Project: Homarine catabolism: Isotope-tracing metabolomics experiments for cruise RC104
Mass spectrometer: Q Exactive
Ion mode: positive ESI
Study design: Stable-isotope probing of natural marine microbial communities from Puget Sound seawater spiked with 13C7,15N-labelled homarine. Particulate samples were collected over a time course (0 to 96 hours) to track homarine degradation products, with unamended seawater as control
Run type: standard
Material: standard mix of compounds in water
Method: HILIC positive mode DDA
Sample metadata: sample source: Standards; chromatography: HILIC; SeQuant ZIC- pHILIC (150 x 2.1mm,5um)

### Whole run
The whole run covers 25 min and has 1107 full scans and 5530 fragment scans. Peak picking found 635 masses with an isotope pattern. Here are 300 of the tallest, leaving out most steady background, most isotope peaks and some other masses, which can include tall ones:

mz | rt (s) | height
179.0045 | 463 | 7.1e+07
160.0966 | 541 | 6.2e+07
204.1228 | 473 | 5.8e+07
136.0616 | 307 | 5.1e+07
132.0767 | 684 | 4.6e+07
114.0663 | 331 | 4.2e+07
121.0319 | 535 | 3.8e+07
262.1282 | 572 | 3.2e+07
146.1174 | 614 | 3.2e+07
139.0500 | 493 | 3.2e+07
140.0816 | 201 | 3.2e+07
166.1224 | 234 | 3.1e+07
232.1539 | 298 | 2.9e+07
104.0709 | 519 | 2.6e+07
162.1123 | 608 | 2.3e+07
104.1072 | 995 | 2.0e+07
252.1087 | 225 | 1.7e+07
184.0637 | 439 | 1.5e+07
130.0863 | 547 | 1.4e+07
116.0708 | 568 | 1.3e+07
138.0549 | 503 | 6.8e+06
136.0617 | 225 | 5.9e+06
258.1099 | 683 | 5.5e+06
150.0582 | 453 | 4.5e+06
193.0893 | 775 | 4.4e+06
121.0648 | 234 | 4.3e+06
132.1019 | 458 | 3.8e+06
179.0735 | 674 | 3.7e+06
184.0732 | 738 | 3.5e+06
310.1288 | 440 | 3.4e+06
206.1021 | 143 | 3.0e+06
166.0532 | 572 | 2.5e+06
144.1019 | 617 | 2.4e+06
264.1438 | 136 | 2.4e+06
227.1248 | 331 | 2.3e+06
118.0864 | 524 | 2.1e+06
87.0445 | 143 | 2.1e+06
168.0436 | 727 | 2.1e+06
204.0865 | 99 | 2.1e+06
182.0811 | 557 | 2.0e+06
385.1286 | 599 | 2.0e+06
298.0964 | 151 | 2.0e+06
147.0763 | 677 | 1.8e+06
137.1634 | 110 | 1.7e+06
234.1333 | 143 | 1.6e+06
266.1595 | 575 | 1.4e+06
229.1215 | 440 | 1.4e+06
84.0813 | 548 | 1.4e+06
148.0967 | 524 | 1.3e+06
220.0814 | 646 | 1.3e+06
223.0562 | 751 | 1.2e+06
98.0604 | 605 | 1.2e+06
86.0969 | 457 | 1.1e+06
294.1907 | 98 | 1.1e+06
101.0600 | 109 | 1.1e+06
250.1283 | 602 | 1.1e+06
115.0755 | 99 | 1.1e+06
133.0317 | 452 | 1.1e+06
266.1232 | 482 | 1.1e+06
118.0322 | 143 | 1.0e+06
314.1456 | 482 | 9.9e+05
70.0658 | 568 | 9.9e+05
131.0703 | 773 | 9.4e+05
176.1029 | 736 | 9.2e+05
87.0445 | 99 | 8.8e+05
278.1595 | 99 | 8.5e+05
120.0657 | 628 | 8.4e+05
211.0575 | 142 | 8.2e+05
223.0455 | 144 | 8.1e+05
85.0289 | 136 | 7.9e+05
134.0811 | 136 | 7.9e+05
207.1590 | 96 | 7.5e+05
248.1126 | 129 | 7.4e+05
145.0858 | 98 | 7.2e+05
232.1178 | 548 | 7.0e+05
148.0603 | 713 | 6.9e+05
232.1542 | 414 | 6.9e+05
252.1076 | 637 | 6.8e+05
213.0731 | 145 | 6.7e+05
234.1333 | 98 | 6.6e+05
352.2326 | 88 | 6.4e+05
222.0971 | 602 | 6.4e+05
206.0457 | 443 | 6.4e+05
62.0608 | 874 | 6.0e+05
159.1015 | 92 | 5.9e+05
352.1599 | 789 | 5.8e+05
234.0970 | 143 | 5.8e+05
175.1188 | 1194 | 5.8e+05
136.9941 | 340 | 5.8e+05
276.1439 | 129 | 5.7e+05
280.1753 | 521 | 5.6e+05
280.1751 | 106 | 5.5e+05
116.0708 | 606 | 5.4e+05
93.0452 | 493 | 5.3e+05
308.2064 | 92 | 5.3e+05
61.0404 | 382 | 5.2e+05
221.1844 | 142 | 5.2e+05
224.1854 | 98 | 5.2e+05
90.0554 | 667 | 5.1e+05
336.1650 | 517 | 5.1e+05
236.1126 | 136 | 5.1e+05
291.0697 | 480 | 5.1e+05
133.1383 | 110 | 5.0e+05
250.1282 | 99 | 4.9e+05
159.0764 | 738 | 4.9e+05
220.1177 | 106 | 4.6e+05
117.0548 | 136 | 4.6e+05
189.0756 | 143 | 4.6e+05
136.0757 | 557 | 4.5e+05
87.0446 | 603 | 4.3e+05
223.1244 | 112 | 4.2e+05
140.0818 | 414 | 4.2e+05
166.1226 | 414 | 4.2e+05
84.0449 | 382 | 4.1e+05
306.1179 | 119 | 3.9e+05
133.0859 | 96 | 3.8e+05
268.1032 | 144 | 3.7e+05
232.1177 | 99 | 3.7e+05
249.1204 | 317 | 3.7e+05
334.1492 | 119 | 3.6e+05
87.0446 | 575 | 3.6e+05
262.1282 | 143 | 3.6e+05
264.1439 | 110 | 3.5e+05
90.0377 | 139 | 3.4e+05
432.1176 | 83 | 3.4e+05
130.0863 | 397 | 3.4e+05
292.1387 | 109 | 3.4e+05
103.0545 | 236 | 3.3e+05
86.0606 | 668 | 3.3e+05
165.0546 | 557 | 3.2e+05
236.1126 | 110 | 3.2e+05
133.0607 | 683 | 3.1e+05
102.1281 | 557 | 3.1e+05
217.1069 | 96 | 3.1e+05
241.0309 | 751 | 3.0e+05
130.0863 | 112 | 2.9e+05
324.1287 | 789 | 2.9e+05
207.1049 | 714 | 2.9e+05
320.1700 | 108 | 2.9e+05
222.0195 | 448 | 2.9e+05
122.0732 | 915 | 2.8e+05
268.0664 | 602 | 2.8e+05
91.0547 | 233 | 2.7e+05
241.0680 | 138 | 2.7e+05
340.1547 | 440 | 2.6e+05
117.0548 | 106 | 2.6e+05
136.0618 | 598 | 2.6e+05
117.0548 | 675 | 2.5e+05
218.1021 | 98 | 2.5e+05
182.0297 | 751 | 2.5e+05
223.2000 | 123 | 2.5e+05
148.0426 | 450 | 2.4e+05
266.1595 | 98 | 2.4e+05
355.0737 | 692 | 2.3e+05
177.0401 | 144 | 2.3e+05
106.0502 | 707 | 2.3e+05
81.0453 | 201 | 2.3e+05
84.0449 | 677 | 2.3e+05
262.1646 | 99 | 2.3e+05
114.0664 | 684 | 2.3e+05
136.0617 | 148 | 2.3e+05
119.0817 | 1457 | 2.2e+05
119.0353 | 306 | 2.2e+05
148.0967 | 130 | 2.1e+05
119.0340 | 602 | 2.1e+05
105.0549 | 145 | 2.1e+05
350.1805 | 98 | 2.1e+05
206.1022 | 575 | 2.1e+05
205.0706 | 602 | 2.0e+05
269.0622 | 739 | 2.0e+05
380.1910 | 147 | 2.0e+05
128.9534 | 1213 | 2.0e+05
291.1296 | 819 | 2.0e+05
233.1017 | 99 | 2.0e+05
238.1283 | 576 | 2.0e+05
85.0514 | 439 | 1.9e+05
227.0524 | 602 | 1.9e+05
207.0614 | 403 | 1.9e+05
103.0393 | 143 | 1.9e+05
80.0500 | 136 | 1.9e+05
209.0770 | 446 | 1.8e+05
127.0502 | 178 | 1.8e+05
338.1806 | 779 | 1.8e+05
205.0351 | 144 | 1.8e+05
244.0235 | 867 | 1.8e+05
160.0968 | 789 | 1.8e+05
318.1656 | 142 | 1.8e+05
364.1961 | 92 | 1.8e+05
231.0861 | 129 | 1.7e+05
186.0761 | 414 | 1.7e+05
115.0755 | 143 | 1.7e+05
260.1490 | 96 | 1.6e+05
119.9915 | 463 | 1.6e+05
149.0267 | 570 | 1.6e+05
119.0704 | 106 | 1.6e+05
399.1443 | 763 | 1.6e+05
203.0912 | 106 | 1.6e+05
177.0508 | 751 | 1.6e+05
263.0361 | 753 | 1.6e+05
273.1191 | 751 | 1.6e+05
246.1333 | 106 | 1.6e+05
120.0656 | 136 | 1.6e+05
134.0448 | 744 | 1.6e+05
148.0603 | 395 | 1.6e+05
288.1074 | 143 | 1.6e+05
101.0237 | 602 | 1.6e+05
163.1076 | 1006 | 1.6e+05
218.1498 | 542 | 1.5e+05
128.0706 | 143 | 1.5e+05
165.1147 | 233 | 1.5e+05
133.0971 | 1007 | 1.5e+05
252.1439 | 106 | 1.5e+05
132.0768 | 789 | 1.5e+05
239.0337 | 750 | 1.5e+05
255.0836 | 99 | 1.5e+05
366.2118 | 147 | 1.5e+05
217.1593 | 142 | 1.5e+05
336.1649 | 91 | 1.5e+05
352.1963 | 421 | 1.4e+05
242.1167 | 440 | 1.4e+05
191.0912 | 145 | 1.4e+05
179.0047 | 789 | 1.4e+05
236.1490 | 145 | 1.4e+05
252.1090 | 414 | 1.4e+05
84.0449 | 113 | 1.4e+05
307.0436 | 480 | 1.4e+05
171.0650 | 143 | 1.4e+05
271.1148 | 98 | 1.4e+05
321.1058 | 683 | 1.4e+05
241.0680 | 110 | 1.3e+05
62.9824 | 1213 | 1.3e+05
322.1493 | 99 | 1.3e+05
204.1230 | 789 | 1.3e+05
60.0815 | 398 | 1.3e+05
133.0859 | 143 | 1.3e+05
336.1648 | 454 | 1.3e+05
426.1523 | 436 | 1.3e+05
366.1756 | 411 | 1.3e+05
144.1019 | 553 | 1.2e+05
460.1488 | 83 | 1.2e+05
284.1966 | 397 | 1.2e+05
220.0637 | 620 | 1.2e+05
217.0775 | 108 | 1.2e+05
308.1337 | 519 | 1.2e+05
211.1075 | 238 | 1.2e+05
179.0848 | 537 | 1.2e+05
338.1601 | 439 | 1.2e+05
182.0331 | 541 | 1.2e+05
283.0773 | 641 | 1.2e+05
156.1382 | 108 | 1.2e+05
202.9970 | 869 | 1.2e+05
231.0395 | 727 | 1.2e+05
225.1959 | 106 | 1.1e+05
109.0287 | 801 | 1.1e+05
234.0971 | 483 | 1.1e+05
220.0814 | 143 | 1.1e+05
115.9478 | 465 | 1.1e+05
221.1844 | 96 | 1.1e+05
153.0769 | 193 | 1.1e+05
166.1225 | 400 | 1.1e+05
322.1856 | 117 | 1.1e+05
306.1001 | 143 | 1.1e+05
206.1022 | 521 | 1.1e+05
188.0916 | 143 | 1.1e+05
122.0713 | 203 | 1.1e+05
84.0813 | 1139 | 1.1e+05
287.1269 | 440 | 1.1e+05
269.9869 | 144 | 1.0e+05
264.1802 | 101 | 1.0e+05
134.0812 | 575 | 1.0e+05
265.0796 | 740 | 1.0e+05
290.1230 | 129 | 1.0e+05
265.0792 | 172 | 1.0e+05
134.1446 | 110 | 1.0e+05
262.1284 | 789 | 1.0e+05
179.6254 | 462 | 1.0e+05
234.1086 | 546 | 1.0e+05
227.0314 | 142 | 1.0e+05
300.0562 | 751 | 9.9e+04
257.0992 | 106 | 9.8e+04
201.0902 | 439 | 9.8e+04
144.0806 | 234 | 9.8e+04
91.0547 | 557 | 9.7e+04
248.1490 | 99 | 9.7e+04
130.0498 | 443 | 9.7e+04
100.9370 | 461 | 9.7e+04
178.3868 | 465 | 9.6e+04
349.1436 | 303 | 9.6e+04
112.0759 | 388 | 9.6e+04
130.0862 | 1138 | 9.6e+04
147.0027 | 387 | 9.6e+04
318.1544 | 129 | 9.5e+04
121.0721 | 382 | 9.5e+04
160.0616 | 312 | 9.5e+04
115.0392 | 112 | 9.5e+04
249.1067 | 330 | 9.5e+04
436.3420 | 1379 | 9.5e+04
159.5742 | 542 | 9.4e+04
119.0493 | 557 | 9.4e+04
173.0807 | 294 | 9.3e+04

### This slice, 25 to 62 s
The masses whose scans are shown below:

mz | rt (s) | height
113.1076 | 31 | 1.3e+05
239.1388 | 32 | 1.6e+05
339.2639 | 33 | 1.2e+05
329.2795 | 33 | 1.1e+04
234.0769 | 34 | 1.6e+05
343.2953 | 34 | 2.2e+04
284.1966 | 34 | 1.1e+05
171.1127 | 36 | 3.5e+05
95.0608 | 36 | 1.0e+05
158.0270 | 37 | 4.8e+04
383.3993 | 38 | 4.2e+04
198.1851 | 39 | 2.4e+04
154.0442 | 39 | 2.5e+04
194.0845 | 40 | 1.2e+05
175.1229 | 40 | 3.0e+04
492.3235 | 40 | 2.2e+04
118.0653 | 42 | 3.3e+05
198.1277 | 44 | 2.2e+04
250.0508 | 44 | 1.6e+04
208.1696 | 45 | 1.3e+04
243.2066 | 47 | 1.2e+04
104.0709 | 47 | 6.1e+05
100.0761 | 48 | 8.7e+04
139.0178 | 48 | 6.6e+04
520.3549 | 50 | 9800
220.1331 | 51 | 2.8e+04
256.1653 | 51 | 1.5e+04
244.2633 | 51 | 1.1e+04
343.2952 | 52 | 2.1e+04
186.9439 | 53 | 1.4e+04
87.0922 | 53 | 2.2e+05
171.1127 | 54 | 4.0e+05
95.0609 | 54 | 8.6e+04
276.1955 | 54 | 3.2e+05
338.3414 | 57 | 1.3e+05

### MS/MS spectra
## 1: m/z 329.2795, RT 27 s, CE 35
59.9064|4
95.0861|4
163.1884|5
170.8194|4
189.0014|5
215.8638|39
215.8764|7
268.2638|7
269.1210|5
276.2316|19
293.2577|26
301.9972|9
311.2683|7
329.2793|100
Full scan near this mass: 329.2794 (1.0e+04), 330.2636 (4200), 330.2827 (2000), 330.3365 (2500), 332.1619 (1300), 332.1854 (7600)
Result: Composition C18H37N2O3+; not identified further. This scan alone may not settle the call.

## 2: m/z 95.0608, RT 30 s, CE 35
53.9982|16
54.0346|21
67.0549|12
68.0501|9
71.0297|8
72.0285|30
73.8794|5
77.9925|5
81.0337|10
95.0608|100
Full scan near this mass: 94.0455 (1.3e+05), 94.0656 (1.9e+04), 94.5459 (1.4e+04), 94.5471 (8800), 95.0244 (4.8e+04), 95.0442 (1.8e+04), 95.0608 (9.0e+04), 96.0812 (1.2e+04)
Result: Mass differences fit HCN to 68.0501. Low-mass fragments fit 68.0501 C4H6N+, 67.0549 C5H7+.

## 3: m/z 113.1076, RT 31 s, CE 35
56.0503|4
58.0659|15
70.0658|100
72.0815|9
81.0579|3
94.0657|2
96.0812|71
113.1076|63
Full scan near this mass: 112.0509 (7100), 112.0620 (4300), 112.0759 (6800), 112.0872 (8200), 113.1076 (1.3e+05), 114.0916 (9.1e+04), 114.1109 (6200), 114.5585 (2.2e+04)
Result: C6H13N2+; most likely C6H12N2 as [M+H]+. No structure assigned. Estimated probability 0.96.
Fragment ions: m/z 58.0659 C3H8N+ (loss of C3H5N); m/z 70.0658 C4H8N+ (loss of C2H5N); m/z 72.0815 C4H10N+ (loss of C2H3N); m/z 96.0812 C6H10N+ (loss of NH3); m/z 113.1076 C6H13N2+ precursor

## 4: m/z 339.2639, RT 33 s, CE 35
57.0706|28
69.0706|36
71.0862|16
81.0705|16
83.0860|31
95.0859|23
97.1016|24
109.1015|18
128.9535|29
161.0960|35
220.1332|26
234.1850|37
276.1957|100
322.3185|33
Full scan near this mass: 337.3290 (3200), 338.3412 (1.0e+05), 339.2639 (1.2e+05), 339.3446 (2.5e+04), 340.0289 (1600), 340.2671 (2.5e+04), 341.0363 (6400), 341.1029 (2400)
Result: Low-mass fragments fit 109.1015 C8H13+, 97.1016 C7H13+, 95.0859 C7H11+, 83.0860 C6H11+, 81.0705 C6H9+, 71.0862 C5H11+, 69.0706 C5H9+.

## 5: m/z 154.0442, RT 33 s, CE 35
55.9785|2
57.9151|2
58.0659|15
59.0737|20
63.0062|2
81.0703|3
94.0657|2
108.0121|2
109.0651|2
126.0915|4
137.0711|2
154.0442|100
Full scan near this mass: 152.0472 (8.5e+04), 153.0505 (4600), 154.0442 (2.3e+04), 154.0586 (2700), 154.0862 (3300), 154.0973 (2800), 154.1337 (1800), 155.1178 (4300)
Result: Low-mass fragments fit 109.0651 C7H9O+, 94.0657 C6H8N+, 81.0703 C6H9+.

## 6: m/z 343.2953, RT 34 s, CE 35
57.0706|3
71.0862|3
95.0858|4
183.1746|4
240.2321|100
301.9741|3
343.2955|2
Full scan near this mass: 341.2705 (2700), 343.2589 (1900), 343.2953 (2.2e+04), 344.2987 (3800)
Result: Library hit: Lauramidopropyl betaine; C19H39N2O3; [M]+; CCCCCCCCCCCC(=O)NCCC[N+](C)(C)CC(=O)O. Chain isomers are possible. (Organic acids and derivatives / Carboxylic acids and derivatives).
Fragment ions: m/z 57.0706 C4H9+; m/z 71.0862 C5H11+; m/z 95.0858 C7H11+; m/z 240.2321 C15H30NO+; m/z 343.2955 C19H39N2O3+ precursor

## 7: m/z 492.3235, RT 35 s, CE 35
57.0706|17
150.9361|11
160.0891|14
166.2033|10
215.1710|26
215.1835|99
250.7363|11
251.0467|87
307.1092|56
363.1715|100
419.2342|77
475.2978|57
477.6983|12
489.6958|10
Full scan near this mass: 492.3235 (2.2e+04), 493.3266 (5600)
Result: C28H47NO4P+; most likely C28H43O4P as [M+NH4]+. No structure assigned.

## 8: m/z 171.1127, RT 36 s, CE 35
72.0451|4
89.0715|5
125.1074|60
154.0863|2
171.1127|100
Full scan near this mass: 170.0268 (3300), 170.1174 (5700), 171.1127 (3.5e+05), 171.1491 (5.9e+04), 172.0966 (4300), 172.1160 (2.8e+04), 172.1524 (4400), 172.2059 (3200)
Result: C8H15N2O2+; most likely C8H14N2O2 as [M+H]+. No structure assigned. Estimated probability 0.85. Likely class: Carboxylic acids and derivatives.
Fragment ions: m/z 72.0451 C3H6NO+ (loss of C5H9NO); m/z 89.0715 C3H9N2O+ (loss of C5H6O); m/z 125.1074 C7H13N2+ (loss of CH2O2); m/z 171.1127 C8H15N2O2+ precursor

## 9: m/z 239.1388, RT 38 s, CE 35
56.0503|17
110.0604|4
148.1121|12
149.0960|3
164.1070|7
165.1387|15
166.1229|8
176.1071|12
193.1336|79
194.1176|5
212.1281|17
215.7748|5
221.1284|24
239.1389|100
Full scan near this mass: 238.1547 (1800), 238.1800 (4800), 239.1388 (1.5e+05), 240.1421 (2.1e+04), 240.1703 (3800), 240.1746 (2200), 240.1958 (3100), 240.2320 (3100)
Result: Composition C12H19N2O3+; not identified further. Estimated probability 0.98. Likely class: Carboxylic acids and derivatives.
Fragment ions: m/z 56.0503 C3H6N+; m/z 110.0604 C6H8NO+; m/z 148.1121 C10H14N+ (loss of C2H5NO3); m/z 164.1070 C10H14NO+ (loss of C2H5NO2); m/z 165.1387 C10H17N2+ (loss of C2H2O3); m/z 166.1229 C10H16NO+ (loss of C2H3NO2); m/z 176.1071 C11H14NO+ (loss of CH5NO2); m/z 193.1336 C11H17N2O+ (loss of CH2O2); m/z 194.1176 C11H16NO2+ (loss of CH3NO); m/z 212.1281 C11H18NO3+ (loss of HCN); m/z 221.1284 C12H17N2O2+ (loss of H2O); m/z 239.1389 C12H19N2O3+ precursor

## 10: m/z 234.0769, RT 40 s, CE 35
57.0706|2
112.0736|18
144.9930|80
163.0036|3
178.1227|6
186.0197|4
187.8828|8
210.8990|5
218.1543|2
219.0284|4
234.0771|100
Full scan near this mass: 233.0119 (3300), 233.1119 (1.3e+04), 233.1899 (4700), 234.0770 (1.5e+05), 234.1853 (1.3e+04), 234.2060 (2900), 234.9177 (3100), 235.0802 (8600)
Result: Tentatively C[N+](C)(CCO)CCCS(=O)(=O)[O-] (C7H17NO4S, [M+Na]+). Estimated probability 0.54. Likely class: Organic sulfonic acids and derivatives.
Fragment ions: m/z 112.0736 C4H11NNaO+; m/z 144.9930 C3H6NaO3S+ (loss of C4H11NO); m/z 163.0036 C3H8NaO4S+ (loss of C4H9N); m/z 234.0771 C7H17NNaO4S+ precursor
Possible structures for C7H17NO4S [M+Na]+ (probability): C[N+](C)(CCO)CCCS(=O)(=O)[O-] 54%; other 46%

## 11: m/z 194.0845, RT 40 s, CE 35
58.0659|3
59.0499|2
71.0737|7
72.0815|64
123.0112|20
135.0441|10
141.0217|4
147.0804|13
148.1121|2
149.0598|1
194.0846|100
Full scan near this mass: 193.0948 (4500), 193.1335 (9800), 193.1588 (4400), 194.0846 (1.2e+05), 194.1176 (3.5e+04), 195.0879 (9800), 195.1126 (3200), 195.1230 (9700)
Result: Ion formula probably C7H16NO3S+. Estimated probability 0.77.
Fragment ions: m/z 58.0659 C3H8N+; m/z 72.0815 C4H10N+; m/z 123.0112 C3H7O3S+ (loss of C4H9N); m/z 194.0846 C7H16NO3S+ precursor

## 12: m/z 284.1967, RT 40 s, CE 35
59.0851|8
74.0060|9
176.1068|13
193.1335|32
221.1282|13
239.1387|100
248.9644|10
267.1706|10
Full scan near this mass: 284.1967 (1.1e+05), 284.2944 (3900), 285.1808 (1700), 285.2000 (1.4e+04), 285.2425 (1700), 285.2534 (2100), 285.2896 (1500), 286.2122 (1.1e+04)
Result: Ion formula probably C14H26N3O3+.

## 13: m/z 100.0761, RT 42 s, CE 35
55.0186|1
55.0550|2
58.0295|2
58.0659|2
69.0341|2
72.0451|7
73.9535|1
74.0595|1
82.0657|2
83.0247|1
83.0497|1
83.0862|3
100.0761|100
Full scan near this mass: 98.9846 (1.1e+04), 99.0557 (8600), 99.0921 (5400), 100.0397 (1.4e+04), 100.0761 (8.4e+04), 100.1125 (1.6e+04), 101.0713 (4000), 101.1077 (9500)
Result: C5H10NO+; most likely C5H9NO as [M+H]+. No structure assigned. Estimated probability 0.87.
Fragment ions: m/z 55.0186 C3H3O+ (loss of C2H7N); m/z 55.0550 C4H7+ (loss of CH3NO); m/z 58.0295 C2H4NO+ (loss of C3H6); m/z 58.0659 C3H8N+ (loss of C2H2O); m/z 69.0341 C4H5O+ (loss of CH5N); m/z 72.0451 C3H6NO+ (loss of C2H4); m/z 74.0595 C3H8NO+ (loss of C2H2); m/z 82.0657 C5H8N+ (loss of H2O); m/z 83.0497 C5H7O+ (loss of NH3); m/z 100.0761 C5H10NO+ precursor
Possible structures for C5H9NO [M+H]+ (probability): Butyl isocyanate, CCCCN=C=O 16%; 4-ethylazetidin-2-one, CCC1CC(=O)N1 7%; other 77%

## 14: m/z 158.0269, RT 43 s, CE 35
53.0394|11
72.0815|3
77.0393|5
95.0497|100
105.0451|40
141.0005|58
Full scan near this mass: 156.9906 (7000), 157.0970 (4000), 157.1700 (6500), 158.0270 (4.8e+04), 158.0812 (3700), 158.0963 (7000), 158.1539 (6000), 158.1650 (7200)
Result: C6H7NO2S, seen as [M+H]+. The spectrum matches Benzenesulfonamide, c1(S(=N)(=O)O)ccccc1 (MSI level 2).
Fragment ions: m/z 53.0394 C4H5+; m/z 77.0393 C6H5+ phenyl; m/z 95.0497 C6H7O+ (loss of HNOS); m/z 141.0005 C6H5O2S+ (loss of NH3)

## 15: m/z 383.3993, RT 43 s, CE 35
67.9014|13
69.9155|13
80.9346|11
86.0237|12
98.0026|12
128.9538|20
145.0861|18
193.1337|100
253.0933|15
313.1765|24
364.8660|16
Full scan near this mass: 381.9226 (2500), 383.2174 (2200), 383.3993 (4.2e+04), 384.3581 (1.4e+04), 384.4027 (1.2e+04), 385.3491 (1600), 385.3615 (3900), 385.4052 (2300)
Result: Ranked ion formulas (unconfirmed): C24H51N2O+, score 0.24. Low-mass fragments fit 145.0861 C7H13O3+, 86.0237 C3H4NO2+.

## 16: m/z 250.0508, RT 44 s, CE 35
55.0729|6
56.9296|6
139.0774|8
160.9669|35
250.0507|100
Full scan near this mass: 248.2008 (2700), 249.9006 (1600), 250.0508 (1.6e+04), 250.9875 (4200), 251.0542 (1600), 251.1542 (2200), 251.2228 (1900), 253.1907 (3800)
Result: Likely inorganic or metal-containing ion. Estimated probability 0.65.

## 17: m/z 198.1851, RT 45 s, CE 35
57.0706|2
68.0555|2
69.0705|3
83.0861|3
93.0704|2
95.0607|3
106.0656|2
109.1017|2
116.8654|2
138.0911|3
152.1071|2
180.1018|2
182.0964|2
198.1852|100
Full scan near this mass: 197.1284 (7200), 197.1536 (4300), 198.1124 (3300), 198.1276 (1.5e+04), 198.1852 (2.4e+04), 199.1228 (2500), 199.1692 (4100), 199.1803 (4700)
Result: Composition C12H24NO+; not identified further.

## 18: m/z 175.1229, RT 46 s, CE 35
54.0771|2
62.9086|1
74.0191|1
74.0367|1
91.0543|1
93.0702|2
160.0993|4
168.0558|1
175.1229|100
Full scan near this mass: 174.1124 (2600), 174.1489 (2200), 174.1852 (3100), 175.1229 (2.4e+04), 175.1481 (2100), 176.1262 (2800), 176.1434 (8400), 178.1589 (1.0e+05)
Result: Ion formula probably C11H15N2+. Estimated probability 0.84.
Fragment ions: m/z 91.0543 C7H7+ (loss of C4H8N2); m/z 93.0702 C7H9+ (loss of C4H6N2); m/z 160.0993 C10H12N2+•; m/z 175.1229 C11H15N2+ precursor
Possible structures for C11H14N2 [M+H]+ (probability): N,5,6-trimethyl-3-prop-2-enylidenepyridin-2-imine, C=CC=C1C=C(C)C(C)=NC1=NC 39%; 6,6-dimethyl-1,4-dihydrocyclohepta[b]pyrazine, CC1(C)C=CC=C2NC=CNC2=C1 8%; 2-but-1-en-2-yl-6-ethenylpyridin-3-amine, C=Cc1ccc(N)c(C(=C)CC)n1 4%; other 49%

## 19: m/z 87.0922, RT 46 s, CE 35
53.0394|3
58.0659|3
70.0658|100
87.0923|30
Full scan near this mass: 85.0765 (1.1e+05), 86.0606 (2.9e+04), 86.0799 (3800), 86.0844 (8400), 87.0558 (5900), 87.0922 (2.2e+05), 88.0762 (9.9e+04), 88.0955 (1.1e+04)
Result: C4H11N2+; most likely C4H10N2 as [M+H]+. No structure assigned. Estimated probability 0.85.
Fragment ions: m/z 70.0658 C4H8N+ (loss of NH3); m/z 87.0923 C4H11N2+ precursor
Possible structures for C4H10N2 [M+H]+ (probability): 2-methylprop-1-ene-1,1-diamine, CC(C)=C(N)N 11%; 1-imino-2-methylpropan-2-amine, CC(C)(N)C=N 4%; but-3-ene-1,1-diamine, C=CCC(N)N 4%; 2-(methylideneamino)propan-2-amine, C=NC(C)(C)N 4%; pyrrolidin-3-amine, NC1CCNC1 3%; other 74%

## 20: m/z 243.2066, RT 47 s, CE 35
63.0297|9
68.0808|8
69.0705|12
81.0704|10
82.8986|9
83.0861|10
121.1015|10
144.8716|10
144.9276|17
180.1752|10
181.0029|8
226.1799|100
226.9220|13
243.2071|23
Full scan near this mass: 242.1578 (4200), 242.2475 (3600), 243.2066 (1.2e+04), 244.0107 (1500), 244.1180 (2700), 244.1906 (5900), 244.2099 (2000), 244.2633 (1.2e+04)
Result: Composition C13H27N2O2+; not identified further. Estimated probability 0.99.
Fragment ions: m/z 69.0705 C5H9+; m/z 81.0704 C6H9+; m/z 83.0861 C6H11+; m/z 121.1015 C9H13+; m/z 180.1752 C12H22N+ (loss of CH5NO2); m/z 226.1799 C13H24NO2+ (loss of NH3); m/z 243.2071 C13H27N2O2+ precursor

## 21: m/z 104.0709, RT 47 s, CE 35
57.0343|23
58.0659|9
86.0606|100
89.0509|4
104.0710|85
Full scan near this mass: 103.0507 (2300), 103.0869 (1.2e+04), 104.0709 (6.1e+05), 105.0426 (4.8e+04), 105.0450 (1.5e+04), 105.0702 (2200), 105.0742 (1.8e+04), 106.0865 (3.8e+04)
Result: Likely 3-aminoisobutanoic acid, CC(CN)C(=O)O (C4H9NO2, [M+H]+). Estimated probability 0.80.
Fragment ions: m/z 57.0343 C3H5O+ (loss of CH5NO); m/z 58.0659 C3H8N+ (loss of CH2O2); m/z 86.0606 C4H8NO+ (loss of H2O); m/z 104.0710 C4H10NO2+ precursor
Possible structures for C4H9NO2 [M+H]+ (probability): 3-aminoisobutanoic acid, CC(CN)C(=O)O 80%; other 20%

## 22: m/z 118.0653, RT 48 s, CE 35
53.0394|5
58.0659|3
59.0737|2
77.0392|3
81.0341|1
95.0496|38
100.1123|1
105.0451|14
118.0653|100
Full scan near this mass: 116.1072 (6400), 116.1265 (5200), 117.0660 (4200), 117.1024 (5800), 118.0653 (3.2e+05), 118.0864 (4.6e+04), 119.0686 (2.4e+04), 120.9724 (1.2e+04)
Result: Ion formula probably C8H8N+.

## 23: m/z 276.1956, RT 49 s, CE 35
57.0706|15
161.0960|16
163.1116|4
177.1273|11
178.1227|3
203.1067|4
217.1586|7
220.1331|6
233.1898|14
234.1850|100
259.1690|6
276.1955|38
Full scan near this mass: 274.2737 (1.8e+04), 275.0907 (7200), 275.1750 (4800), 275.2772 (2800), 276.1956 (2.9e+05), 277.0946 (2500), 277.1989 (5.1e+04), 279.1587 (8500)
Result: Composition C17H26NO2+; not identified further.

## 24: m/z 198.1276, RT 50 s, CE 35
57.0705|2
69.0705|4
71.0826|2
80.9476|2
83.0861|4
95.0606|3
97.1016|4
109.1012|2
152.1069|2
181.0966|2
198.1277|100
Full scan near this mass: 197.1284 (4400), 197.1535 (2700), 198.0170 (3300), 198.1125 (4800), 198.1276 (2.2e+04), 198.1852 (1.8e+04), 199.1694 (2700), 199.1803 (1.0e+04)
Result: Ion formula probably C14H16N+. The spectrum may be mixed.

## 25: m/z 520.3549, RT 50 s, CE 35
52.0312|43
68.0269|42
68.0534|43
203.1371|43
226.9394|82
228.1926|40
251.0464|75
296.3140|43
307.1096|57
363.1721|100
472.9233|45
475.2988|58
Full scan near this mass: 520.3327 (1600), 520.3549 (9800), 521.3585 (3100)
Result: Ion formula probably C30H51NO4P+. This scan alone may not settle the call.

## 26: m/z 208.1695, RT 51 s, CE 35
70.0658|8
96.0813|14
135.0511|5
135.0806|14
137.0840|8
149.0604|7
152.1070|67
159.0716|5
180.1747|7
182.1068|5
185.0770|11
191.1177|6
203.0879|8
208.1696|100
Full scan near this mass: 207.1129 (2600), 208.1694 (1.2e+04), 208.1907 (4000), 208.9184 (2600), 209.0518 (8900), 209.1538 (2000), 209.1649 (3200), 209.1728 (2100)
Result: Composition C13H22NO+; not identified further. This scan alone may not settle the call. Estimated probability 0.96.
Fragment ions: m/z 70.0658 C4H8N+; m/z 96.0813 C6H10N+; m/z 135.0806 C9H11O+ (loss of C4H11N); m/z 137.0840 C8H11NO+•; m/z 152.1070 C9H14NO+ (loss of C4H8); m/z 180.1747 C12H22N+ (loss of CO); m/z 208.1696 C13H22NO+ precursor

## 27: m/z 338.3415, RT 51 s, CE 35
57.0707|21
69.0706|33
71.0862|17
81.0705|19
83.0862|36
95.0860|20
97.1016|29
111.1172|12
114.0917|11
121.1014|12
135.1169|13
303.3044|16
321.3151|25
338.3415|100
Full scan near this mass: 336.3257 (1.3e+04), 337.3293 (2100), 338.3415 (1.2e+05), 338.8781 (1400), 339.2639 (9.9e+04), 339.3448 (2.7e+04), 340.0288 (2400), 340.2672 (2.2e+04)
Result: C22H44NO+; most likely C22H43NO as [M+H]+. No structure assigned. Estimated probability 0.94. Likely class: Fatty Acyls.
Fragment ions: m/z 57.0707 C4H9+; m/z 69.0706 C5H9+; m/z 71.0862 C5H11+; m/z 81.0705 C6H9+; m/z 83.0862 C6H11+; m/z 95.0860 C7H11+; m/z 97.1016 C7H13+; m/z 111.1172 C8H15+; m/z 114.0917 C6H12NO+; m/z 121.1014 C9H13+; m/z 135.1169 C10H15+; m/z 338.3415 C22H44NO+ precursor

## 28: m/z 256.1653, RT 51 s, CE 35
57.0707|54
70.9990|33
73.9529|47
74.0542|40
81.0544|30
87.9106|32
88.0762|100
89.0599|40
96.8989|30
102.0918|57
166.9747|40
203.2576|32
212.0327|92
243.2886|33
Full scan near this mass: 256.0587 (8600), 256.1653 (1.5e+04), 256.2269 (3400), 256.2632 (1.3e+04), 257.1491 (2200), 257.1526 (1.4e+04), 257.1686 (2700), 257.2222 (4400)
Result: Ion formula probably C12H22N3O3+. This scan alone may not settle the call. The spectrum may be mixed.

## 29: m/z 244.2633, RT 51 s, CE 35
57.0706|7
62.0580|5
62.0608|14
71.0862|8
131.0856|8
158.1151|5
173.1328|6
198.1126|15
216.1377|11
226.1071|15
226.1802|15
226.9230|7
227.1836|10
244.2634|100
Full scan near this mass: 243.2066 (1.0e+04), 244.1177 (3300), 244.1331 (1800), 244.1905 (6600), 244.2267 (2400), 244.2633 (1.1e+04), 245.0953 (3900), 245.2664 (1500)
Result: C15H34NO+; most likely C15H33NO as [M+H]+. No structure assigned. The spectrum may be mixed.

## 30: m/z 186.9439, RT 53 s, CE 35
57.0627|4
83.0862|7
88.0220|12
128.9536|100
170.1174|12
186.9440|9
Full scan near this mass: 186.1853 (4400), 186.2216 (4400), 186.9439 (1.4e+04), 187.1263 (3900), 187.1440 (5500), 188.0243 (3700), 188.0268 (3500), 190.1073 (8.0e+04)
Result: Likely inorganic or metal-containing ion. This scan alone may not settle the call. Estimated probability 0.78.

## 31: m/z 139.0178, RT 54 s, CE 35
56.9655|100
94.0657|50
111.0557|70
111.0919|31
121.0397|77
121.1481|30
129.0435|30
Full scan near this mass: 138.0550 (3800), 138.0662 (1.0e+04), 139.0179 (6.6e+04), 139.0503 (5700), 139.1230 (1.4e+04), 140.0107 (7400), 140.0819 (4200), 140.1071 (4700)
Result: Reads as calcium adduct ion (CaC4H7N2O+). This scan alone may not settle the call. Estimated probability 0.90.

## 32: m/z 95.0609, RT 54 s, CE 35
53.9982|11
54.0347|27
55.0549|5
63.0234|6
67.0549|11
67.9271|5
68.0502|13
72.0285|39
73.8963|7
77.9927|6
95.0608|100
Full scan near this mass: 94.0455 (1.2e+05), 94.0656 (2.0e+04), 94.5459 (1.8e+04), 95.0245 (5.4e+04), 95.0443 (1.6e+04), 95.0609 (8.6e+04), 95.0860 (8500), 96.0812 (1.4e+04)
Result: Mass differences fit HCN to 68.0502. Low-mass fragments fit 67.0549 C5H7+, 63.0234 C5H3+. The spectrum may be mixed.

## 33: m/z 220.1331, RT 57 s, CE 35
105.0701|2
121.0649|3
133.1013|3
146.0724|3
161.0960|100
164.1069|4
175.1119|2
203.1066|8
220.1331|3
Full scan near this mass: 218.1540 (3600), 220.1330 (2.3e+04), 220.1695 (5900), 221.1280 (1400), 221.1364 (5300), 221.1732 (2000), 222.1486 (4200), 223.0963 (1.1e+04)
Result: Composition C13H18NO2+; not identified further. Estimated probability 0.98.
Fragment ions: m/z 161.0960 C11H13O+ (loss of C2H5NO); m/z 164.1069 C10H14NO+ (loss of C3H4O); m/z 203.1066 C13H15O2+ (loss of NH3); m/z 220.1331 C13H18NO2+ precursor

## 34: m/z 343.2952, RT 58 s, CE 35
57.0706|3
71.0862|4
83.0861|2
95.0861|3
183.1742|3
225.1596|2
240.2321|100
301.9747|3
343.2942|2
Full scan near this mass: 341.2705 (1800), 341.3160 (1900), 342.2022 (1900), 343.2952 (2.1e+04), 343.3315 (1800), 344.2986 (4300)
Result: Putatively Lauramidopropyl betaine (C19H38N2O3, [M+H]+): CCCCCCCCCCCC(=O)NCCC[N+](C)(C)CC(=O)[O-] Chain, branch and double-bond positions are not determined. Belongs to Organic acids and derivatives / Carboxylic acids and derivatives.
Fragment ions: m/z 57.0706 C4H9+; m/z 71.0862 C5H11+; m/z 83.0861 C6H11+; m/z 95.0861 C7H11+; m/z 183.1742 C12H23O+; m/z 240.2321 C15H30NO+; m/z 343.2942 C19H39N2O3+ precursor

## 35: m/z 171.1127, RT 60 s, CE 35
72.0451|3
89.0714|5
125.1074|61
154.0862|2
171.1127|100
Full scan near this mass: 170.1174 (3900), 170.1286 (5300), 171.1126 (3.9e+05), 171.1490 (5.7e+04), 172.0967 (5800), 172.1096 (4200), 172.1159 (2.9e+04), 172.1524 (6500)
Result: C8H15N2O2+; most likely C8H14N2O2 as [M+H]+. No structure assigned. Estimated probability 0.85. Likely class: Carboxylic acids and derivatives.
Fragment ions: m/z 72.0451 C3H6NO+ (loss of C5H9NO); m/z 89.0714 C3H9N2O+ (loss of C5H6O); m/z 125.1074 C7H13N2+ (loss of CH2O2); m/z 171.1127 C8H15N2O2+ precursor

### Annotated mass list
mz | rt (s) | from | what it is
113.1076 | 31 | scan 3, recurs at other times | probably C6H12N2 [M+H]+ (perhaps background, or a peak's tail)
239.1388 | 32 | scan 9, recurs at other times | C12H19N2O3+ (perhaps background, or a peak's tail)
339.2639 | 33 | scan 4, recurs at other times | unlabelled (perhaps background, or a peak's tail)
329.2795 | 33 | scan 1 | probably C18H37N2O3+
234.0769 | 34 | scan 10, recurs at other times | tentatively C[N+](C)(CCO)CCCS(=O)(=O)[O-], C7H17NO4S [M+Na]+, usually a lab contaminant (perhaps background, or a peak's tail)
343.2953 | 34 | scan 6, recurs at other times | putatively Lauramidopropyl betaine or an isomer, C19H39N2O3 [M]+, usually a lab contaminant (perhaps background, or a peak's tail)
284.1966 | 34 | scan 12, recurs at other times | tentatively C14H26N3O3+ (perhaps background, or a peak's tail)
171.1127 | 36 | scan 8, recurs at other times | probably C8H14N2O2 [M+H]+ (perhaps background, or a peak's tail)
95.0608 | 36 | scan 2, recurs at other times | unlabelled (perhaps background, or a peak's tail)
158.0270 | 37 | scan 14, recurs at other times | putatively Benzenesulfonamide, C6H7NO2S [M+H]+ (perhaps background, or a peak's tail)
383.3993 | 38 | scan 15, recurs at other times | unlabelled (perhaps background, or a peak's tail)
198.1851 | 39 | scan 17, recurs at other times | probably C12H24NO+ (perhaps background, or a peak's tail)
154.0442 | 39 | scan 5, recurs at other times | unlabelled (perhaps background, or a peak's tail)
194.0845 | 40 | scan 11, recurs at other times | tentatively C7H16NO3S+ (perhaps background, or a peak's tail)
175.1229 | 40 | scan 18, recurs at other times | tentatively C11H15N2+ (perhaps background, or a peak's tail)
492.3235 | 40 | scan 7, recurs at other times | probably C28H43O4P [M+NH4]+ (perhaps background, or a peak's tail)
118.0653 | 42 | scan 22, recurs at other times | tentatively C8H8N+ (perhaps background, or a peak's tail)
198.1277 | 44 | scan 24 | tentatively C14H16N+ (the spectrum may be mixed)
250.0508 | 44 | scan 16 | probably an inorganic or metal-containing ion
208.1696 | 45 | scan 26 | probably C13H22NO+
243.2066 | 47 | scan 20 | C13H27N2O2+
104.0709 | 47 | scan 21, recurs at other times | likely 3-aminoisobutanoic acid, C4H9NO2 [M+H]+ (perhaps background, or a peak's tail)
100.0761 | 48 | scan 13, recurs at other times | probably C5H9NO [M+H]+ (perhaps background, or a peak's tail)
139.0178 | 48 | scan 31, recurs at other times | probably a calcium adduct ion (perhaps background, or a peak's tail)
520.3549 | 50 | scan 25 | tentatively C30H51NO4P+
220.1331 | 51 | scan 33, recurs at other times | C13H18NO2+ (perhaps background, or a peak's tail)
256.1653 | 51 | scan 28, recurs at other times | tentatively C12H22N3O3+ (the spectrum may be mixed) (perhaps background, or a peak's tail)
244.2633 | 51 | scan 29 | probably C15H33NO [M+H]+ (the spectrum may be mixed)
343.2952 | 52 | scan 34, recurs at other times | putatively Lauramidopropyl betaine or an isomer, C19H38N2O3 [M+H]+, usually a lab contaminant (perhaps background, or a peak's tail)
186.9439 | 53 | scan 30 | probably an inorganic or metal-containing ion
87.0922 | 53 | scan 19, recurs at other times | probably C4H10N2 [M+H]+ (perhaps background, or a peak's tail)
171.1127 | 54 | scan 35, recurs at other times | probably C8H14N2O2 [M+H]+ (perhaps background, or a peak's tail)
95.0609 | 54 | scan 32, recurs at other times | unlabelled (perhaps background, or a peak's tail)
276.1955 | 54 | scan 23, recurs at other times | probably C17H26NO2+ (perhaps background, or a peak's tail)
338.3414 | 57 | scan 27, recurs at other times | probably C22H43NO [M+H]+ (perhaps background, or a peak's tail)